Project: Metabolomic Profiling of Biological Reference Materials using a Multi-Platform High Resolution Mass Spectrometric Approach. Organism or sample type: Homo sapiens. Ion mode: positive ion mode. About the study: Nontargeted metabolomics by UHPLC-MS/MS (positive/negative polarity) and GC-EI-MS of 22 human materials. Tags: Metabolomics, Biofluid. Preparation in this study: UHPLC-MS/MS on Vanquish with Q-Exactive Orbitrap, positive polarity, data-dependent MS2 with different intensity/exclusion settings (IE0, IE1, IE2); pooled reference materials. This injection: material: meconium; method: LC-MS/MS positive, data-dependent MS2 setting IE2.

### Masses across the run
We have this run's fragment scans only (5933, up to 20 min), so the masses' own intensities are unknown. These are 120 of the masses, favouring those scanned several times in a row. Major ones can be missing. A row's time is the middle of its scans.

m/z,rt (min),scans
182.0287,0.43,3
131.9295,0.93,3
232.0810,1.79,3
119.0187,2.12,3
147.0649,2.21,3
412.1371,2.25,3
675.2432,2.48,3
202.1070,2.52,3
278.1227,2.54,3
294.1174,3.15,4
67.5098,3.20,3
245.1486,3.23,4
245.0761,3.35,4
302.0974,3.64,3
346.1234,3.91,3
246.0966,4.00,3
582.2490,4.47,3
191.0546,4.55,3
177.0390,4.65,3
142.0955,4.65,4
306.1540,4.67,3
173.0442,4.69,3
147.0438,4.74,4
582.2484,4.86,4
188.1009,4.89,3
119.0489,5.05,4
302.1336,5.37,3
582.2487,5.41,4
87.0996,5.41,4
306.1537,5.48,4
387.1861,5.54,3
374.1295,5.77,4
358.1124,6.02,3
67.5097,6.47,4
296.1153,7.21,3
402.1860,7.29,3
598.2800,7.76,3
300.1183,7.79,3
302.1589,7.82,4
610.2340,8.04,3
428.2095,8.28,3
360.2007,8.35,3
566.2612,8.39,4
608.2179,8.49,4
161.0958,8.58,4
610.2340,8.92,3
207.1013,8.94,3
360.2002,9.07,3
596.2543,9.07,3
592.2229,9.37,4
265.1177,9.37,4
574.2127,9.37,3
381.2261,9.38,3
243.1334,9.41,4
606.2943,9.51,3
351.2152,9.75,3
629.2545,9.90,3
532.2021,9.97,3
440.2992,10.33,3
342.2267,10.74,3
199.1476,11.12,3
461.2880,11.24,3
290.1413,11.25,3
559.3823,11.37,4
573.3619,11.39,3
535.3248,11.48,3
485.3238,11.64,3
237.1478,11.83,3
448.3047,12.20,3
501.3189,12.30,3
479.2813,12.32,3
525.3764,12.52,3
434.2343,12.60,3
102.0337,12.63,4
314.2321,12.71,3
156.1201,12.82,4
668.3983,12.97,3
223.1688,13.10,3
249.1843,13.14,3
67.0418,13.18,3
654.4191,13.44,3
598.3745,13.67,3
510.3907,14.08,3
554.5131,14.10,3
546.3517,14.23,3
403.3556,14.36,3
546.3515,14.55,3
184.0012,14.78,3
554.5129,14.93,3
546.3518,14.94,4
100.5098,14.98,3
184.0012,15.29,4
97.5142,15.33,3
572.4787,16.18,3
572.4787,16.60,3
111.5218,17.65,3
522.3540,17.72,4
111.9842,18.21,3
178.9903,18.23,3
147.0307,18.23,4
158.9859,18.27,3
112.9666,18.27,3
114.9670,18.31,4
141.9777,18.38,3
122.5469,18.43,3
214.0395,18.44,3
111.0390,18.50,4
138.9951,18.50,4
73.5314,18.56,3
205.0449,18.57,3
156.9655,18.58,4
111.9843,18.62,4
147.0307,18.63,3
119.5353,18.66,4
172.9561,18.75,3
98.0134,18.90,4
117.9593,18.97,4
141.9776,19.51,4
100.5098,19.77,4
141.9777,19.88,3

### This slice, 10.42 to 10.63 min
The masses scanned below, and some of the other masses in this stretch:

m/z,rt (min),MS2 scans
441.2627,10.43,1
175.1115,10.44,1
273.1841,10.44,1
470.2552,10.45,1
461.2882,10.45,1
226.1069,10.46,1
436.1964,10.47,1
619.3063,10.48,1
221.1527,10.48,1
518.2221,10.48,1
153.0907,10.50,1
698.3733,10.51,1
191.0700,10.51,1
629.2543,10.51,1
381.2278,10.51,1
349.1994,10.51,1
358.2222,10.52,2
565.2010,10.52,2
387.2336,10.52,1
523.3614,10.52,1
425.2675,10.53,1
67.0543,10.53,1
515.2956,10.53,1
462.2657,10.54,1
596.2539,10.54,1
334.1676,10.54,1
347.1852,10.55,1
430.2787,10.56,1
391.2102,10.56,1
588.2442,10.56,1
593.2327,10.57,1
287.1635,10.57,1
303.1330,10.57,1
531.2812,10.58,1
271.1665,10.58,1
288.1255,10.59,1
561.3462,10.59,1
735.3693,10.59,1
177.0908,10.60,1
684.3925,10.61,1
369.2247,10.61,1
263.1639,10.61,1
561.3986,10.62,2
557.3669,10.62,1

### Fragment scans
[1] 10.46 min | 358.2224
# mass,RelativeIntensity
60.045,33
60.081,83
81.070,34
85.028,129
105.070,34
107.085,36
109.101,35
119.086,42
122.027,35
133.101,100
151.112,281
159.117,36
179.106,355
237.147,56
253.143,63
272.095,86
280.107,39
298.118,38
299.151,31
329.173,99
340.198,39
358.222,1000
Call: Probably CAR 11:2;O2, C18H31NO6, as [M+H]+. Estimated probability 0.73.
Assigned peaks: 60.045 = C2H6NO+ | 60.081 = C3H10N+ | 81.070 = C6H9+ | 85.028 = C4H5O2+ | 105.070 = C8H9+ | 107.085 = C8H11+ | 109.101 = C8H13+ | 119.086 = C9H11+ | 133.101 = C10H13+ | 151.112 = C10H15O+ | 159.117 = C12H15+ | 179.106 = C11H15O2+ | 237.147 = C14H21O3+ | 253.143 = C14H21O4+ | 358.222 = C18H32NO6+ (precursor)

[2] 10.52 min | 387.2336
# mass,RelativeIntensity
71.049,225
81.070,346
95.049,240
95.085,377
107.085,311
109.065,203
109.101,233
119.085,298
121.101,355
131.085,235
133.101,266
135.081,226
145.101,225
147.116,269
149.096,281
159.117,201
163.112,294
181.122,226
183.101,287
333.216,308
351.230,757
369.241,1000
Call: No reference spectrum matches. Formula: undetermined. By mass alone: 163.112 C11H15O+, 159.117 C12H15+, 149.096 C10H13O+, 147.116 C11H15+, 145.101 C11H13+, 135.081 C9H11O+, 133.101 C10H13+, 131.085 C10H11+, 121.101 C9H13+, 119.085 C9H11+, 109.101 C8H13+, 109.065 C7H9O+, 107.085 C8H11+, 95.085 C7H11+, 95.049 C6H7O+, 81.070 C6H9+, 71.049 C4H7O+.

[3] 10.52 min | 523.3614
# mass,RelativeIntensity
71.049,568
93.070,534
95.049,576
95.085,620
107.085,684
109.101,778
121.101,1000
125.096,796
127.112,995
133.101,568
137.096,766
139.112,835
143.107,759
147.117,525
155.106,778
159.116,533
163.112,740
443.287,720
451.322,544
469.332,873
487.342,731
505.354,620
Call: The ion is C30H51O7+. Estimated probability 0.99. Likely class: Prenol lipids.
Assigned peaks: 71.049 = C4H7O+ | 93.070 = C7H9+ | 95.049 = C6H7O+ | 95.085 = C7H11+ | 107.085 = C8H11+ | 109.101 = C8H13+ | 121.101 = C9H13+ | 125.096 = C8H13O+ | 127.112 = C8H15O+ | 133.101 = C10H13+ | 137.096 = C9H13O+ | 139.112 = C9H15O+ | 143.107 = C8H15O2+ | 147.117 = C11H15+ | 155.106 = C9H15O2+ | 159.116 = C12H15+ | 163.112 = C11H15O+ | 451.322 = C30H43O3+ | 469.332 = C30H45O4+ | 487.342 = C30H47O5+

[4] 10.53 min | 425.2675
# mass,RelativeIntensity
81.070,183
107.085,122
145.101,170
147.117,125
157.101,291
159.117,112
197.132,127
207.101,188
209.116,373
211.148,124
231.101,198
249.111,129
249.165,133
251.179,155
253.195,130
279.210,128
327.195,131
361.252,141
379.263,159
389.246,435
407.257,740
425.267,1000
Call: The ion is C27H37O4+. Estimated probability 1.00. Likely class: Steroids and steroid derivatives.
Assigned peaks: 81.070 = C6H9+ | 107.085 = C8H11+ | 145.101 = C11H13+ | 147.117 = C11H15+ | 157.101 = C12H13+ | 159.117 = C12H15+ | 197.132 = C15H17+ | 207.101 = C12H15O3+ | 209.116 = C12H17O3+ | 211.148 = C16H19+ | 231.101 = C14H15O3+ | 249.111 = C14H17O4+ | 251.179 = C19H23+ | 253.195 = C19H25+ | 279.210 = C21H27+ | 327.195 = C21H27O3+ | 361.252 = C26H33O+ | 379.263 = C26H35O2+ | 389.246 = C27H33O2+ | 407.257 = C27H35O3+ | 425.267 = C27H37O4+ (precursor)

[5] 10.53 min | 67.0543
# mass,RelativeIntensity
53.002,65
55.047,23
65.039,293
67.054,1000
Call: Best ion formula, uncertain: C5H7+.

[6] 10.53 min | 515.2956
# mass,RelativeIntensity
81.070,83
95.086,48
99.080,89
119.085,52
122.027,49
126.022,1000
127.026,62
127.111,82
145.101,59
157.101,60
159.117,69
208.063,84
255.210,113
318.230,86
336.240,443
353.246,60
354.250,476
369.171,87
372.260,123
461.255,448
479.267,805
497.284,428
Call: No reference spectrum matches. Formula: undetermined. By mass alone: 159.117 C12H15+, 157.101 C12H13+, 145.101 C11H13+, 127.111 C8H15O+, 119.085 C9H11+, 99.080 C6H11O+, 81.070 C6H9+.

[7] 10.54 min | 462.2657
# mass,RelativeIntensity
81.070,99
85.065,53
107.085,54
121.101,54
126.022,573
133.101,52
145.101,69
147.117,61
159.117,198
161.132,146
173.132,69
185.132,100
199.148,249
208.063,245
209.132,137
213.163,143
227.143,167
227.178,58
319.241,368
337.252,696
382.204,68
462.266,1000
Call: Best ion formula, uncertain: C26H40NO4S+. Estimated probability 0.64.
Assigned peaks: 81.070 = C6H9+ | 85.065 = C5H9O+ | 107.085 = C8H11+ | 121.101 = C9H13+ | 126.022 = C2H8NO3S+ | 133.101 = C10H13+ | 145.101 = C11H13+ | 147.117 = C11H15+ | 159.117 = C12H15+ | 161.132 = C12H17+ | 173.132 = C13H17+ | 185.132 = C14H17+ | 199.148 = C15H19+ | 208.063 = C7H14NO4S+ | 209.132 = C16H17+ | 213.163 = C16H21+ | 227.143 = C16H19O+ | 319.241 = C24H31+ | 337.252 = C24H33O+ | 382.204 = C20H32NO4S+ | 462.266 = C26H40NO4S+ (precursor)

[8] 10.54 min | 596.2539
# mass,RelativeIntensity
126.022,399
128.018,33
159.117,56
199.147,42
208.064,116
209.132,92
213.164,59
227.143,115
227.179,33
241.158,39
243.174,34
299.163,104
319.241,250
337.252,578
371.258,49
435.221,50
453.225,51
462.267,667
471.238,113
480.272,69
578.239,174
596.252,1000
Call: The ion is C26H46NO10S2+. Estimated probability 0.97. Likely class: Steroids and steroid derivatives.
Assigned peaks: 126.022 = C2H8NO3S+ | 128.018 = CH6NO6+ | 159.117 = C12H15+ | 199.147 = C15H19+ | 208.064 = C7H14NO4S+ | 209.132 = C16H17+ | 213.164 = C16H21+ | 227.143 = C16H19O+ | 227.179 = C17H23+ | 241.158 = C17H21O+ | 243.174 = C17H23O+ | 299.163 = C19H23O3+ | 319.241 = C24H31+ | 337.252 = C24H33O+ | 371.258 = C24H35O3+ | 480.272 = C26H40O8+• | 596.252 = C26H46NO10S2+ (precursor)

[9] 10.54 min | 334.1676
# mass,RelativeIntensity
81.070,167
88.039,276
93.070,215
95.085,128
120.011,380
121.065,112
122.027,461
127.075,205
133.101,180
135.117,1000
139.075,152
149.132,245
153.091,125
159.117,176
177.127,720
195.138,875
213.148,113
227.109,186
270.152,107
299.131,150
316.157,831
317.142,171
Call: Best ion formula, uncertain: C15H28NO5S+. Estimated probability 0.63.
Assigned peaks: 81.070 = C6H9+ | 88.039 = C3H6NO2+ | 93.070 = C7H9+ | 95.085 = C7H11+ | 120.011 = C3H6NO2S+ | 121.065 = C8H9O+ | 122.027 = C3H8NO2S+ | 127.075 = C7H11O2+ | 133.101 = C10H13+ | 135.117 = C10H15+ | 139.075 = C8H11O2+ | 149.132 = C11H17+ | 153.091 = C9H13O2+ | 159.117 = C12H15+ | 177.127 = C12H17O+ | 195.138 = C12H19O2+ | 213.148 = C12H21O3+ | 227.109 = C12H19O2S+ | 270.152 = C14H24NO2S+ | 299.131 = C15H23O4S+ | 316.157 = C15H26NO4S+ | 317.142 = C15H25O5S+

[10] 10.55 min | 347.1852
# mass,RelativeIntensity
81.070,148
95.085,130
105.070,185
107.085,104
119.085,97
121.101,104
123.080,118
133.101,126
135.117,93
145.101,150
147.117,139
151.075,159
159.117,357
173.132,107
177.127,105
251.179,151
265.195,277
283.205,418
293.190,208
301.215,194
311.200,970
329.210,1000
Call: Best ion formula, uncertain: C20H27O5+.

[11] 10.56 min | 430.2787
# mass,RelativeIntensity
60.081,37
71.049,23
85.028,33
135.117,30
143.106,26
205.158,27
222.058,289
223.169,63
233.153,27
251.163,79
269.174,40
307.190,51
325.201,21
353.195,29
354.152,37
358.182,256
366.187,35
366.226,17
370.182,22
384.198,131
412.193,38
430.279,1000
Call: Best ion formula, uncertain: C22H40NO7+. This spectrum alone may not be enough to confirm it.

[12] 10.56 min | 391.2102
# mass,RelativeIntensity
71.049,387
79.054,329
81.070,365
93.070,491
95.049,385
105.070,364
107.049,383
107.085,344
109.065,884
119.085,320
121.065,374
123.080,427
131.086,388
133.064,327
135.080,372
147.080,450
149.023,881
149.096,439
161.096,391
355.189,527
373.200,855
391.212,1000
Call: The ion is C22H31O6+. Estimated probability 0.99.
Assigned peaks: 71.049 = C4H7O+ | 79.054 = C6H7+ | 81.070 = C6H9+ | 93.070 = C7H9+ | 95.049 = C6H7O+ | 105.070 = C8H9+ | 107.049 = C7H7O+ | 107.085 = C8H11+ | 109.065 = C7H9O+ | 119.085 = C9H11+ | 121.065 = C8H9O+ | 123.080 = C8H11O+ | 131.086 = C10H11+ | 133.064 = C9H9O+ | 135.080 = C9H11O+ | 147.080 = C10H11O+ | 149.023 = C8H5O3+ | 149.096 = C10H13O+ | 161.096 = C11H13O+ | 355.189 = C22H27O4+ | 373.200 = C22H29O5+ | 391.212 = C22H31O6+ (precursor)

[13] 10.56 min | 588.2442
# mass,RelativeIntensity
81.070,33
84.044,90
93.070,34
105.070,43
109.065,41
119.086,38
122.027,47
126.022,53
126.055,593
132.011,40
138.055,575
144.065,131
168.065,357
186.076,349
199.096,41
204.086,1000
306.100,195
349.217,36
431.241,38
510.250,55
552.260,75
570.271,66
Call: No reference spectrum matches. Ranked ion formulas (unconfirmed): C27H42NO11S+ 0.16. By mass alone: 168.065 C8H10NO3+, 144.065 C6H10NO3+, 138.055 C7H8NO2+, 126.055 C6H8NO2+, 84.044 C4H6NO+.

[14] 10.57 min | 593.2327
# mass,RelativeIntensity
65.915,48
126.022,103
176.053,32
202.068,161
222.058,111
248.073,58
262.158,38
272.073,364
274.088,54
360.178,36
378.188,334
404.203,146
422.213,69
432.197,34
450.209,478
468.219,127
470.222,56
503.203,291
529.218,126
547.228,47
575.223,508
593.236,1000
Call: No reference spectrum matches. Formula: undetermined. Neutral losses: H2O to 575.223, CH2O2 + H2O to 529.218.

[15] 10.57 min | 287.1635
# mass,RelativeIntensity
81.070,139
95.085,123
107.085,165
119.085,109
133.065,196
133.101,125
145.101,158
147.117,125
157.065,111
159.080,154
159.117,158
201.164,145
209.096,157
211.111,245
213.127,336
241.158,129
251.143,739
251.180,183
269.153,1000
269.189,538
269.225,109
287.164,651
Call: The ion is C18H23O3+. Estimated probability 1.00.
Assigned peaks: 81.070 = C6H9+ | 95.085 = C7H11+ | 107.085 = C8H11+ | 119.085 = C9H11+ | 133.065 = C9H9O+ | 133.101 = C10H13+ | 145.101 = C11H13+ | 147.117 = C11H15+ | 157.065 = C11H9O+ | 159.080 = C11H11O+ | 159.117 = C12H15+ | 201.164 = C15H21+ | 209.096 = C15H13O+ | 211.111 = C15H15O+ | 213.127 = C15H17O+ | 241.158 = C17H21O+ | 251.143 = C18H19O+ | 269.153 = C18H21O2+ | 287.164 = C18H23O3+ (precursor)

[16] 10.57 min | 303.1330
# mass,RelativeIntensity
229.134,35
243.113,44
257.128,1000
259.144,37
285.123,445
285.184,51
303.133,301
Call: Likely formula C16H18N2O4 ([M+H]+, ion C16H19N2O4+). Estimated probability 0.89.
Assigned peaks: 243.113 = C14H15N2O2+ | 257.128 = C15H17N2O2+ | 285.123 = C16H17N2O3+ | 303.133 = C16H19N2O4+ (precursor)
Possible structures for C16H18N2O4 [M+H]+ (probability): C=CC1=C(C)C(=CC2=C(C)C(CCC(=O)O)C(=O)N2)NC1=O: 0.10 | CCC1=C(C)C(=O)NC1=CC1=NC(=O)C(CCC(=O)O)=C1C (in silico): 0.07 | not listed: 0.83

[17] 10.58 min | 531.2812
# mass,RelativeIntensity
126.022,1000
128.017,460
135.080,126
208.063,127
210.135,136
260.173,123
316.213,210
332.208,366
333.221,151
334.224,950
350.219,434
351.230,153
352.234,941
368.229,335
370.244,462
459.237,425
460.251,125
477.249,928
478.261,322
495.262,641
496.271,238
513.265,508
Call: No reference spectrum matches. Formula: undetermined. Neutral losses: 3 H2O to 477.249. By mass alone: 135.080 C9H11O+.

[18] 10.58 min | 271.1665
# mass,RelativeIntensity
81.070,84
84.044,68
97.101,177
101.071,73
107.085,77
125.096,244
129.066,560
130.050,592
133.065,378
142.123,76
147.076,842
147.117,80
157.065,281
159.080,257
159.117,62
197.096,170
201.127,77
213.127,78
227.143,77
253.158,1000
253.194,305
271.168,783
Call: Best ion formula, uncertain: C18H23O2+. Estimated probability 0.80.
Assigned peaks: 81.070 = C6H9+ | 97.101 = C7H13+ | 107.085 = C8H11+ | 125.096 = C8H13O+ | 133.065 = C9H9O+ | 147.117 = C11H15+ | 157.065 = C11H9O+ | 159.080 = C11H11O+ | 159.117 = C12H15+ | 197.096 = C14H13O+ | 201.127 = C14H17O+ | 213.127 = C15H17O+ | 227.143 = C16H19O+ | 253.158 = C18H21O+ | 271.168 = C18H23O2+ (precursor)

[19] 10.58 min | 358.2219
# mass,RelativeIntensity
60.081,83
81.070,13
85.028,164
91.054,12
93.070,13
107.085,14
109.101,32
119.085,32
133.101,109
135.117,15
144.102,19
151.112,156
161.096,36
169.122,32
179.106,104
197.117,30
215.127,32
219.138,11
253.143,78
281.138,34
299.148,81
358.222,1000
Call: Lipid: CAR 11:2;O2 (C18H31NO6, [M+H]+).
Assigned peaks: 60.081 = C3H10N+ | 81.070 = C6H9+ | 85.028 = C4H5O2+ | 91.054 = C7H7+ | 93.070 = C7H9+ | 107.085 = C8H11+ | 109.101 = C8H13+ | 119.085 = C9H11+ | 133.101 = C10H13+ | 135.117 = C10H15+ | 144.102 = C7H14NO2+ | 151.112 = C10H15O+ | 161.096 = C11H13O+ | 169.122 = C10H17O2+ | 179.106 = C11H15O2+ | 197.117 = C11H17O3+ | 215.127 = C11H19O4+ | 253.143 = C14H21O4+ | 281.138 = C15H21O5+ | 299.148 = C15H23O6+ | 358.222 = C18H32NO6+ (precursor)

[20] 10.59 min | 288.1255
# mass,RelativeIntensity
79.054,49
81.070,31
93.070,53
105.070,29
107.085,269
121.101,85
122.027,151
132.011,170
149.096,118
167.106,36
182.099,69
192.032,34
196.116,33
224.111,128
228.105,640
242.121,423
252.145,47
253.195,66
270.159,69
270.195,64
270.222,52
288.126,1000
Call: Likely formula C13H21NO4S ([M+H]+, ion C13H22NO4S+). Estimated probability 0.85. Likely class: Carboxylic acids and derivatives.
Assigned peaks: 79.054 = C6H7+ | 81.070 = C6H9+ | 93.070 = C7H9+ | 105.070 = C8H9+ | 107.085 = C8H11+ | 121.101 = C9H13+ | 122.027 = C3H8NO2S+ | 132.011 = C4H6NO2S+ | 149.096 = C10H13O+ | 167.106 = C10H15O2+ | 182.099 = C10H16NS+ | 192.032 = C6H10NO4S+ | 196.116 = C11H18NS+ | 224.111 = C12H18NOS+ | 228.105 = C11H18NO2S+ | 242.121 = C12H20NO2S+ | 288.126 = C13H22NO4S+ (precursor)

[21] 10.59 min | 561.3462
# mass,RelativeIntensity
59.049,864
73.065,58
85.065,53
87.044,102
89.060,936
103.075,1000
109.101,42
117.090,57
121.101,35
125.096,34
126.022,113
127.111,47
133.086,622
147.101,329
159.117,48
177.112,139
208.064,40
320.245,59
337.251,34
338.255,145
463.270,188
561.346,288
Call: [M+H]+ of C25H52O13; best candidate, uncertain: COCCOCCOCCOCCOCCOCCOCCOCCOCCOCCOCCOCCO. Estimated probability 0.60.
Assigned peaks: 59.049 = C3H7O+ | 73.065 = C4H9O+ | 85.065 = C5H9O+ | 87.044 = C4H7O2+ | 89.060 = C4H9O2+ | 103.075 = C5H11O2+ | 109.101 = C8H13+ | 117.090 = C6H13O2+ | 127.111 = C8H15O+ | 133.086 = C6H13O3+ | 147.101 = C7H15O3+ | 159.117 = C12H15+ | 177.112 = C8H17O4+ | 561.346 = C25H53O13+ (precursor)
Possible structures for C25H52O13 [M+H]+ (probability): COCCOCCOCCOCCOCCOCCOCCOCCOCCOCCOCCOCCO: 0.60 | not listed: 0.40

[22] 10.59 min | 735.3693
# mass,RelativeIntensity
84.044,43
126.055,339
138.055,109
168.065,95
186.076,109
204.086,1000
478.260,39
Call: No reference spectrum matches. Ranked ion formulas (unconfirmed): C37H55N2O13+ 0.17. By mass alone: 168.065 C8H10NO3+, 138.055 C7H8NO2+, 126.055 C6H8NO2+.

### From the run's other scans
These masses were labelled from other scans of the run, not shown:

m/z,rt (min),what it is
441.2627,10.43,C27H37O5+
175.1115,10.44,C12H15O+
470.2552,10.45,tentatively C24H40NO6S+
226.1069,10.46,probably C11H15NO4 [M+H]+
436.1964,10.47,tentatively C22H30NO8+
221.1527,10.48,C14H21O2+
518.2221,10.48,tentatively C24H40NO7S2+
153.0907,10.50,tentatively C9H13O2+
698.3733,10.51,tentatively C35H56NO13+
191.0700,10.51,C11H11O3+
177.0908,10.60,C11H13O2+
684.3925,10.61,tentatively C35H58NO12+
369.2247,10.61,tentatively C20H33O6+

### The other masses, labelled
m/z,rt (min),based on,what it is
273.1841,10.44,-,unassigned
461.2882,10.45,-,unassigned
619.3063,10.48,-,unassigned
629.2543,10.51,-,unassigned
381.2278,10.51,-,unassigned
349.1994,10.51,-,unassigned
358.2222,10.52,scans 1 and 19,"likely CAR 11:2;O2, C18H31NO6 [M+H]+"
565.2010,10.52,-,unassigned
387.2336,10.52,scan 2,unassigned
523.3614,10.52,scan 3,C30H51O7+
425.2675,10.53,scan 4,C27H37O4+
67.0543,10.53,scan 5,tentatively C5H7+
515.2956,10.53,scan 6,unassigned
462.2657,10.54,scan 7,tentatively C26H40NO4S+
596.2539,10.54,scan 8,C26H46NO10S2+
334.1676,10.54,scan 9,tentatively C15H28NO5S+
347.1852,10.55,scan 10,tentatively C20H27O5+
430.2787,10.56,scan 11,tentatively C22H40NO7+
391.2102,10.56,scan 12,C22H31O6+
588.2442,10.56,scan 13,unassigned
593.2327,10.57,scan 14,unassigned
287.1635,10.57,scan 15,C18H23O3+
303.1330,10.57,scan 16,probably C16H18N2O4 [M+H]+
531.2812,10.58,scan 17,unassigned
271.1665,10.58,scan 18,tentatively C18H23O2+
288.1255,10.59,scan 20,probably C13H21NO4S [M+H]+
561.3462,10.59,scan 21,"tentatively COCCOCCOCCOCCOCCOCCOCCOCCOCCOCCOCCOCCO, C25H52O13 [M+H]+, usually a lab contaminant"
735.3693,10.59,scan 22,unassigned
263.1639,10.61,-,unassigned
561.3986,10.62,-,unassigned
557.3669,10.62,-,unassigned